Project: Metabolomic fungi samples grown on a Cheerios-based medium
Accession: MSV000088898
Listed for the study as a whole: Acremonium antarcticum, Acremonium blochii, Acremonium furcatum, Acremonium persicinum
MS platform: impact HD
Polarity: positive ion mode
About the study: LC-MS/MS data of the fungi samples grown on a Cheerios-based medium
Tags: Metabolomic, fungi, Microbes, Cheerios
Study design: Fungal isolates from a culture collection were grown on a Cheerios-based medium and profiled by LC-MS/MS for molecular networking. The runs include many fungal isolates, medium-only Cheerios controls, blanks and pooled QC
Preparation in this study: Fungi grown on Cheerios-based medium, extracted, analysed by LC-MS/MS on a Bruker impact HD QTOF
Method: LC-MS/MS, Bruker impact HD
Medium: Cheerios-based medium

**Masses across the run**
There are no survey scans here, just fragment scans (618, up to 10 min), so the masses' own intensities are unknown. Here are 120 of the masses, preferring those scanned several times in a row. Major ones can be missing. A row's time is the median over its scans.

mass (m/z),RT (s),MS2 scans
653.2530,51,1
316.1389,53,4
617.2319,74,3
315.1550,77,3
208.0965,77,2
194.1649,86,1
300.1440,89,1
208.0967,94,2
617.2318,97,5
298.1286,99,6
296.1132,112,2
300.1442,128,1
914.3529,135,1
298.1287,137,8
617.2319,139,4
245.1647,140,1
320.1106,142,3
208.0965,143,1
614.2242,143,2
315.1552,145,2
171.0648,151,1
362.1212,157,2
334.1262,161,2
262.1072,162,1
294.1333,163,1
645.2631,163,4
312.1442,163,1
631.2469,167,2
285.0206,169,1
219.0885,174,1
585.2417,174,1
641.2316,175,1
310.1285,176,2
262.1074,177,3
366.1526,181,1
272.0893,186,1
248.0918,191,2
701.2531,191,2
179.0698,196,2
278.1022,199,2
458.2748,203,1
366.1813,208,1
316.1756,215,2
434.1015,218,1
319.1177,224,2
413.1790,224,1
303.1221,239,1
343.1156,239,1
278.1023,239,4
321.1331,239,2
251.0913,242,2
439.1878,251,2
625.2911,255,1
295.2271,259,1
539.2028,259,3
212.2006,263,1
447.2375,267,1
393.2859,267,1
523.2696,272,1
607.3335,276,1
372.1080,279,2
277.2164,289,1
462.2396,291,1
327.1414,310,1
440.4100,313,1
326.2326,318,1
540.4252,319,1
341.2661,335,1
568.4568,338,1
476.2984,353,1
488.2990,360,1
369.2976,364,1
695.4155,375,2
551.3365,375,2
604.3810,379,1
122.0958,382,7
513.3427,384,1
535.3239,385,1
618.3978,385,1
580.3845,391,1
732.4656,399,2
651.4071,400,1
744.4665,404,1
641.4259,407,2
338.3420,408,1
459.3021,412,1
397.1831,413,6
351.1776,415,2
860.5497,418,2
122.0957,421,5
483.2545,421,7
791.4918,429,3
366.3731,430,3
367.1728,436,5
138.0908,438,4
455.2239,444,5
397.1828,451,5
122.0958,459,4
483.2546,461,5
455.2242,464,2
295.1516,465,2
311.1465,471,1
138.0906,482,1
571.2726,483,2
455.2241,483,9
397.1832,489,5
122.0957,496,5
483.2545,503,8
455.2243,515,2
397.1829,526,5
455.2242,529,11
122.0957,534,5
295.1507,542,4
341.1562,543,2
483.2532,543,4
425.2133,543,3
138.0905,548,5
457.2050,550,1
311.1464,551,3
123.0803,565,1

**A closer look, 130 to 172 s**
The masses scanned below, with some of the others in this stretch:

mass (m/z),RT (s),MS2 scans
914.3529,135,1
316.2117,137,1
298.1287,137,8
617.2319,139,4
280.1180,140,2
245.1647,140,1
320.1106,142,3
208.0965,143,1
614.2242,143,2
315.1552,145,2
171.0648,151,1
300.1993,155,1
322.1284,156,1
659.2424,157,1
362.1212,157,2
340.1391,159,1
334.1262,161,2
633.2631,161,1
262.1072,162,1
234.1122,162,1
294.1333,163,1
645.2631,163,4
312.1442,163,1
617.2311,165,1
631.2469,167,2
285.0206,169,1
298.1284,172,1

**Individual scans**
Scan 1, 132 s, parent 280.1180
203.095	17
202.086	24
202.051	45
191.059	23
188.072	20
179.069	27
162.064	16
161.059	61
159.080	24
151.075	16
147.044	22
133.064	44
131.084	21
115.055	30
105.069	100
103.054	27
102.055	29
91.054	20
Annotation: Likely formula C14H17NO5 ([M+H]+, ion C14H18NO5+).
Peak formulas, by exact mass: 202.086: C12H12NO2+; 202.051: C11H8NO3+; 188.072: C11H10NO2+; 179.069: C10H11O3+; 161.059: C10H9O2+; 159.080: C11H11O+; 151.075: C9H11O2+; 147.044: C9H7O2+; 133.064: C9H9O+; 131.084: C10H11+; 115.055: C9H7+; 105.069: C8H9+; 103.054: C8H7+; 102.055: C4H8NO2+; 91.054: C7H7+

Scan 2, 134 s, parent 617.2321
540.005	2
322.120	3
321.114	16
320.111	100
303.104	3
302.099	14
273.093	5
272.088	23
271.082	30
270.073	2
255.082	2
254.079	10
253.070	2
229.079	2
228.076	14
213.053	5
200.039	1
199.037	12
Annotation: Best ion formula, uncertain: C28H38N2NaO12+.
Peak formulas, by exact mass: 272.088: C13H15NNaO4+; 199.037: C10H8NaO3+

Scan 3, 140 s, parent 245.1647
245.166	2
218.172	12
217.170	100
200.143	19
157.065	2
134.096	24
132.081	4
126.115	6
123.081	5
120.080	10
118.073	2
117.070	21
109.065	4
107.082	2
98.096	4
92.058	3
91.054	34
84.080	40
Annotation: Likely formula C15H20N2O ([M+H]+, ion C15H21N2O+). Class: Carboxylic acids and derivatives.
Possible structures for C15H20N2O [M+H]+ (probability): Verruculotoxin, OC1=NC(Cc2ccccc2)CN2CCCCC12: 36%; not listed: 64%
Peak formulas, by exact mass: 245.166: C15H21N2O+ precursor; 217.170: C14H21N2+; 200.143: C14H18N+; 134.096: C9H12N+; 120.080: C8H10N+; 117.070: C9H9+; 109.065: C7H9O+; 98.096: C6H12N+; 91.054: C7H7+; 84.080: C5H10N+

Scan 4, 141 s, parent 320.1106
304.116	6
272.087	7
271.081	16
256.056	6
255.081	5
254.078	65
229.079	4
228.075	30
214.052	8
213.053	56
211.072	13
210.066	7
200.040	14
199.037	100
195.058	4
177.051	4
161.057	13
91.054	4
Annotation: Likely formula C14H19NO6 ([M+Na]+, ion C14H19NNaO6+).
Peak formulas, by exact mass: 211.072: C12H12NaO2+; 199.037: C10H8NaO3+; 177.051: C8H10NaO3+; 161.057: C8H10NaO2+; 91.054: C7H7+

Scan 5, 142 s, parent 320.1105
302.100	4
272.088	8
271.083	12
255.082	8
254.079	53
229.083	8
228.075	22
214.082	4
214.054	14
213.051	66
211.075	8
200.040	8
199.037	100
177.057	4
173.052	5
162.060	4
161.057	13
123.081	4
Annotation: Likely formula C14H19NO6 ([M+Na]+, ion C14H19NNaO6+).
Peak formulas, by exact mass: 302.100: C14H17NNaO5+; 272.088: C13H15NNaO4+; 229.083: C12H14NaO3+; 214.082: C11H13NNaO2+; 213.051: C11H10NaO3+; 161.057: C8H10NaO2+

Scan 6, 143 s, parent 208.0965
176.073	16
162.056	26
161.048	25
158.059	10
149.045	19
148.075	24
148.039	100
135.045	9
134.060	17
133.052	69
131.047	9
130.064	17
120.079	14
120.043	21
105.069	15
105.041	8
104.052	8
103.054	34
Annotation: Likely formula C11H13NO3 ([M+H]+, ion C11H14NO3+).
Peak formulas, by exact mass: 162.056: C9H8NO2+; 158.059: C10H8NO+; 148.075: C9H10NO+; 148.039: C8H6NO2+; 135.045: C8H7O2+; 134.060: C8H8NO+; 130.064: C9H8N+; 120.043: C7H6NO+; 105.069: C8H9+; 103.054: C8H7+

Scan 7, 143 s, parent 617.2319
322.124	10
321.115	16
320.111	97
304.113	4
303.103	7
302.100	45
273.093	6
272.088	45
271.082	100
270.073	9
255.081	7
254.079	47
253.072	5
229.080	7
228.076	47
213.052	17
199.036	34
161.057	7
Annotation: Comes out with scan 4, and the two masses fit one molecule, C14H19NO6, as [M+Na]+ there and [2M+Na]+ here. The ion is then C28H38N2NaO12+.
Peak formulas, by exact mass: 272.088: C13H15NNaO4+; 270.073: C13H13NNaO4+; 228.076: C15H11NNa+; 213.052: C11H10NaO3+; 199.036: C10H8NaO3+; 161.057: C8H10NaO2+

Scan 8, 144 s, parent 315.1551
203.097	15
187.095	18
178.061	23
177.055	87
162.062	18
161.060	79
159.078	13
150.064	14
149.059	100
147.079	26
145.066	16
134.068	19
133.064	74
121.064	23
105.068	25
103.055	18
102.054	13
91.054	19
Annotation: Comes out with scan 4, and together they fit one molecule, C14H19NO6, as [M+Na]+ there and [M+NH4]+ here. So this ion is probably C14H23N2O6+.
Peak formulas, by exact mass: 187.095: C9H15O4+; 161.060: C10H9O2+; 149.059: C9H9O2+; 133.064: C9H9O+; 121.064: C8H9O+; 105.068: C8H9+; 103.055: C8H7+; 102.054: C4H8NO2+; 91.054: C7H7+

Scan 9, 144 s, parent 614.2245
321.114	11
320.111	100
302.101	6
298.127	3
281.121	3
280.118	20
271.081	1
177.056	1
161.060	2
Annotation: Candidate ion formulas, none certain: C31H36NO12+, score 0.18; C24H40NO17+, score 0.12. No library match.

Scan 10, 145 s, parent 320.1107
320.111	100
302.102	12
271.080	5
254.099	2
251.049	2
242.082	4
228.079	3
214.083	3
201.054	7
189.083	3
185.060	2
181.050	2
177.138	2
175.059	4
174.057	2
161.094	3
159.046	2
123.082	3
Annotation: Likely formula C14H19NO6 ([M+Na]+, ion C14H19NNaO6+). This scan alone may not settle the call.
Peak formulas, by exact mass: 320.111: C14H19NNaO6+ precursor; 254.099: C10H17NNaO5+; 242.082: C14H12NO3+; 214.083: C11H13NNaO2+; 201.054: C12H9O3+; 185.060: C12H9O2+; 181.050: C9H9O4+; 175.059: C7H11O5+; 161.094: C9H14NaO+

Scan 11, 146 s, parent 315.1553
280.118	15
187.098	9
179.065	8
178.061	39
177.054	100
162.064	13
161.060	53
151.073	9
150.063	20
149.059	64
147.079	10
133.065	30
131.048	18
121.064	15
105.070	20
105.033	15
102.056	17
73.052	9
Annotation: Appears at about the same time as scan 4, and the two masses fit one molecule, C14H19NO6, as [M+Na]+ there and [M+NH4]+ here. That would make the ion C14H23N2O6+.
Peak formulas, by exact mass: 280.118: C14H18NO5+; 187.098: C9H15O4+; 161.060: C10H9O2+; 149.059: C9H9O2+; 133.065: C9H9O+; 131.048: C9H7O+; 121.064: C8H9O+; 105.070: C8H9+; 105.033: C7H5O+

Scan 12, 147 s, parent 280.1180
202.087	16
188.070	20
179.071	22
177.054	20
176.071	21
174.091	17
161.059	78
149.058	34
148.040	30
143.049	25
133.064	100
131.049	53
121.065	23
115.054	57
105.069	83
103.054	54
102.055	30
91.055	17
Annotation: Likely formula C14H17NO5 ([M+H]+, ion C14H18NO5+).
Peak formulas, by exact mass: 202.087: C12H12NO2+; 188.070: C11H10NO2+; 179.071: C10H11O3+; 177.054: C10H9O3+; 176.071: C10H10NO2+; 174.091: C11H12NO+; 161.059: C10H9O2+; 149.058: C9H9O2+; 148.040: C8H6NO2+; 143.049: C10H7O+; 133.064: C9H9O+; 131.049: C9H7O+; 121.065: C8H9O+; 115.054: C9H7+; 105.069: C8H9+; 103.054: C8H7+; 102.055: C4H8NO2+; 91.055: C7H7+

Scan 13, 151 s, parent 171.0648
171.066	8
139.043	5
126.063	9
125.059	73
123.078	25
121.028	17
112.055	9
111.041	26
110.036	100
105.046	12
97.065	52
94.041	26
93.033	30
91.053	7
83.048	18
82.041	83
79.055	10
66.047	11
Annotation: Likely formula C8H10O4 ([M+H]+, ion C8H11O4+).
Possible structures for C8H10O4 [M+H]+ (probability): Penicillic acid, C=C(C)C(=O)C(=CC(=O)O)OC: 47%; 5-hydroxy-4-methoxy-5-prop-1-en-2-ylfuran-2-one, C=C(C)C1(O)OC(=O)C=C1OC: 8%; Aspersclerotiorone G, C=C(OC)C1(O)OC(=O)C=C1C: 6%; 3-methoxy-6,6-dimethylpyran-2,5-dione, COC1=CC(=O)C(C)(C)OC1=O: 5%; not listed: 34%
Peak formulas, by exact mass: 171.066: C8H11O4+ precursor; 125.059: C7H9O2+; 121.028: C7H5O2+; 97.065: C6H9O+; 93.033: C6H5O+; 83.048: C5H7O+

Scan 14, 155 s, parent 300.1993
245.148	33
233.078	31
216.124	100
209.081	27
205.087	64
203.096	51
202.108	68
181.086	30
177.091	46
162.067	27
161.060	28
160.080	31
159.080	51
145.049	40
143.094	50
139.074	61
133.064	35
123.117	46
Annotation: Small ions: 123.117 C9H15+. No confident formula. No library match.

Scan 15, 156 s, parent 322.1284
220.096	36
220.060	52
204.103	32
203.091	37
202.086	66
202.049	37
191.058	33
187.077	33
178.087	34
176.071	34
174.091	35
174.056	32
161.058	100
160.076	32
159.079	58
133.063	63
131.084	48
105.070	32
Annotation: Ion formula C16H20NO6+; adduct and structure open.
Peak formulas, by exact mass: 220.096: C12H14NO3+; 220.060: C11H10NO4+; 204.103: C12H14NO2+; 203.091: C9H15O5+; 202.086: C12H12NO2+; 202.049: C11H8NO3+; 178.087: C10H12NO2+; 176.071: C10H10NO2+; 174.091: C11H12NO+; 161.058: C10H9O2+; 160.076: C10H10NO+; 133.063: C9H9O+; 131.084: C10H11+; 105.070: C8H9+

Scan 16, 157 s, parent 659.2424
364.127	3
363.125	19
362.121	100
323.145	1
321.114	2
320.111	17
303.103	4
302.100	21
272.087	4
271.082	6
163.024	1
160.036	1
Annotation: Best ion formula, uncertain: C30H40N2NaO13+.
Peak formulas, by exact mass: 272.087: C13H15NNaO4+

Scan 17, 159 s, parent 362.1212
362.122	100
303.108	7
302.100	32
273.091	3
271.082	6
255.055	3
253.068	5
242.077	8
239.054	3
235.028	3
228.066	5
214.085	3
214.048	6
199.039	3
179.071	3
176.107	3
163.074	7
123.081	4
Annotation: Best ion formula, uncertain: C16H21NNaO7+. Another ion of the same compound would help confirm this.
Peak formulas, by exact mass: 362.122: C16H21NNaO7+ precursor; 302.100: C14H17NNaO5+; 271.082: C12H15O7+; 242.077: C12H13NNaO3+; 228.066: C13H10NO3+; 214.048: C10H9NNaO3+; 199.039: C12H7O3+; 179.071: C10H11O3+; 176.107: C11H14NO+; 163.074: C10H11O2+

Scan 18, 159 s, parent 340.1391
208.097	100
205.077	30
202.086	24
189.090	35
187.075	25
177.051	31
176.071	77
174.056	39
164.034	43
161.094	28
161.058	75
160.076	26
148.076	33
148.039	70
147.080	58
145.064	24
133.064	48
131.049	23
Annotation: Best ion formula, uncertain: C16H22NO7+.
Peak formulas, by exact mass: 208.097: C11H14NO3+; 202.086: C12H12NO2+; 189.090: C12H13O2+; 187.075: C12H11O2+; 176.071: C10H10NO2+; 174.056: C10H8NO2+; 164.034: C8H6NO3+; 161.094: C11H13O+; 161.058: C10H9O2+; 160.076: C10H10NO+; 148.076: C9H10NO+; 148.039: C8H6NO2+; 147.080: C10H11O+; 145.064: C10H9O+; 133.064: C9H9O+; 131.049: C9H7O+

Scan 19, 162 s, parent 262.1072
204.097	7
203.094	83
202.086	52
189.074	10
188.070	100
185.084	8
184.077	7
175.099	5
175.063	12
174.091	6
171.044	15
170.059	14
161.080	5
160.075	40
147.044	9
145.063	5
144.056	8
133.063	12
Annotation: Best ion formula, uncertain: C14H16NO4+.
Peak formulas, by exact mass: 202.086: C12H12NO2+; 188.070: C11H10NO2+; 174.091: C11H12NO+; 171.044: C11H7O2+; 170.059: C11H8NO+; 160.075: C10H10NO+; 147.044: C9H7O2+; 133.063: C9H9O+

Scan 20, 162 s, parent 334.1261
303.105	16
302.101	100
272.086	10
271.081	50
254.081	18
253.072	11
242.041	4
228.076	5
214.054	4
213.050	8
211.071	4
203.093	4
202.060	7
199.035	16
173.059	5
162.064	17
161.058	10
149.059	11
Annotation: Mass differences fit CH4O to 302.101. No confident formula. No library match.

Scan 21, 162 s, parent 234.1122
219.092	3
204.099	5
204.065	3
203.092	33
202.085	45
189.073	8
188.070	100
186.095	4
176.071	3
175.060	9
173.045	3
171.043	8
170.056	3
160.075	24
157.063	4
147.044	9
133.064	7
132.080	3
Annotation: Likely formula C13H15NO3 ([M+H]+, ion C13H16NO3+).
Peak formulas, by exact mass: 202.085: C12H12NO2+; 188.070: C11H10NO2+; 171.043: C11H7O2+; 160.075: C10H10NO+; 157.063: C11H9O+; 147.044: C9H7O2+; 133.064: C9H9O+

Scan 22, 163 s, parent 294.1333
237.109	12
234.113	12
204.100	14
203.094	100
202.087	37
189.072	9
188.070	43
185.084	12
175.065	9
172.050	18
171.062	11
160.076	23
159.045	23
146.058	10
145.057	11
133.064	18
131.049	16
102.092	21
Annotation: Likely formula C15H19NO5 ([M+H]+, ion C15H20NO5+).
Peak formulas, by exact mass: 234.113: C13H16NO3+; 202.087: C12H12NO2+; 188.070: C11H10NO2+; 160.076: C10H10NO+; 159.045: C10H7O2+; 133.064: C9H9O+; 131.049: C9H7O+; 102.092: C5H12NO+

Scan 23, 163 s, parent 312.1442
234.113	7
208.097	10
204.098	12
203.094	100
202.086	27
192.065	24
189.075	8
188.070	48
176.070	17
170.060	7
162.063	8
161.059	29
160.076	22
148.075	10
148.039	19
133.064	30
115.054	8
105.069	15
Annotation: Best ion formula, uncertain: C15H22NO6+. Another ion of the same compound would help confirm this.
Peak formulas, by exact mass: 234.113: C13H16NO3+; 208.097: C11H14NO3+; 202.086: C12H12NO2+; 192.065: C10H10NO3+; 176.070: C10H10NO2+; 170.060: C11H8NO+; 161.059: C10H9O2+; 160.076: C10H10NO+; 148.075: C9H10NO+; 148.039: C8H6NO2+; 133.064: C9H9O+; 115.054: C9H7+; 105.069: C8H9+

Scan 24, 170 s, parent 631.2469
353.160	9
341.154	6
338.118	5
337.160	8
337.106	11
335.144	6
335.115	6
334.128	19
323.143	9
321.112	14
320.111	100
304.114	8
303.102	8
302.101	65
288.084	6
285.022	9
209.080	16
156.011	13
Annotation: Best ion formula, uncertain: C29H40N2NaO12+.
Peak formulas, by exact mass: 353.160: C18H25O7+; 334.128: C17H20NO6+; 304.114: C14H19NNaO5+

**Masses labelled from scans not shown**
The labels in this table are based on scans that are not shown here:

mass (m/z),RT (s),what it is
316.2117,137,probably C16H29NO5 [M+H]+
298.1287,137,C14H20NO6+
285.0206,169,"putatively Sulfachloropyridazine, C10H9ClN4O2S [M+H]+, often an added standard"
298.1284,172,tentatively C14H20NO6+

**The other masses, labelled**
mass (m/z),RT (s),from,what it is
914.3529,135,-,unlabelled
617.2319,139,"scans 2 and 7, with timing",probably [2M+Na]+ of the molecule that gives 320.1106 (C14H19NO6)
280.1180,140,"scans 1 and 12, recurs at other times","probably C14H17NO5 [M+H]+ (perhaps background, or a peak's tail)"
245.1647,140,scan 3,probably C15H20N2O [M+H]+
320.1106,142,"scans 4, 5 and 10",probably C14H19NO6 [M+Na]+
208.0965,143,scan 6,probably C11H13NO3 [M+H]+
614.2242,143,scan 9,unlabelled
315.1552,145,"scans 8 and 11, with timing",probably [M+NH4]+ of the molecule that gives 320.1106 (C14H19NO6)
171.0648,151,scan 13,probably C8H10O4 [M+H]+
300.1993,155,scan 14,unlabelled
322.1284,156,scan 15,C16H20NO6+
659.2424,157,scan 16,tentatively C30H40N2NaO13+
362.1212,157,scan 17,tentatively C16H21NNaO7+
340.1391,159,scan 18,tentatively C16H22NO7+
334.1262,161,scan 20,unlabelled
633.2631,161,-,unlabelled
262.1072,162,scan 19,tentatively C14H16NO4+
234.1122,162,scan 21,probably C13H15NO3 [M+H]+
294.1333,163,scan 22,probably C15H19NO5 [M+H]+
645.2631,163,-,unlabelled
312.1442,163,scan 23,tentatively C15H22NO6+
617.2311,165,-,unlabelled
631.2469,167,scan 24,tentatively C29H40N2NaO12+

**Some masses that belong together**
- At 142 s, 3 masses probably come from one molecule, C14H19NO6: 320.1106 [M+Na]+, 315.1552 [M+NH4]+ and 617.2319 [2M+Na]+.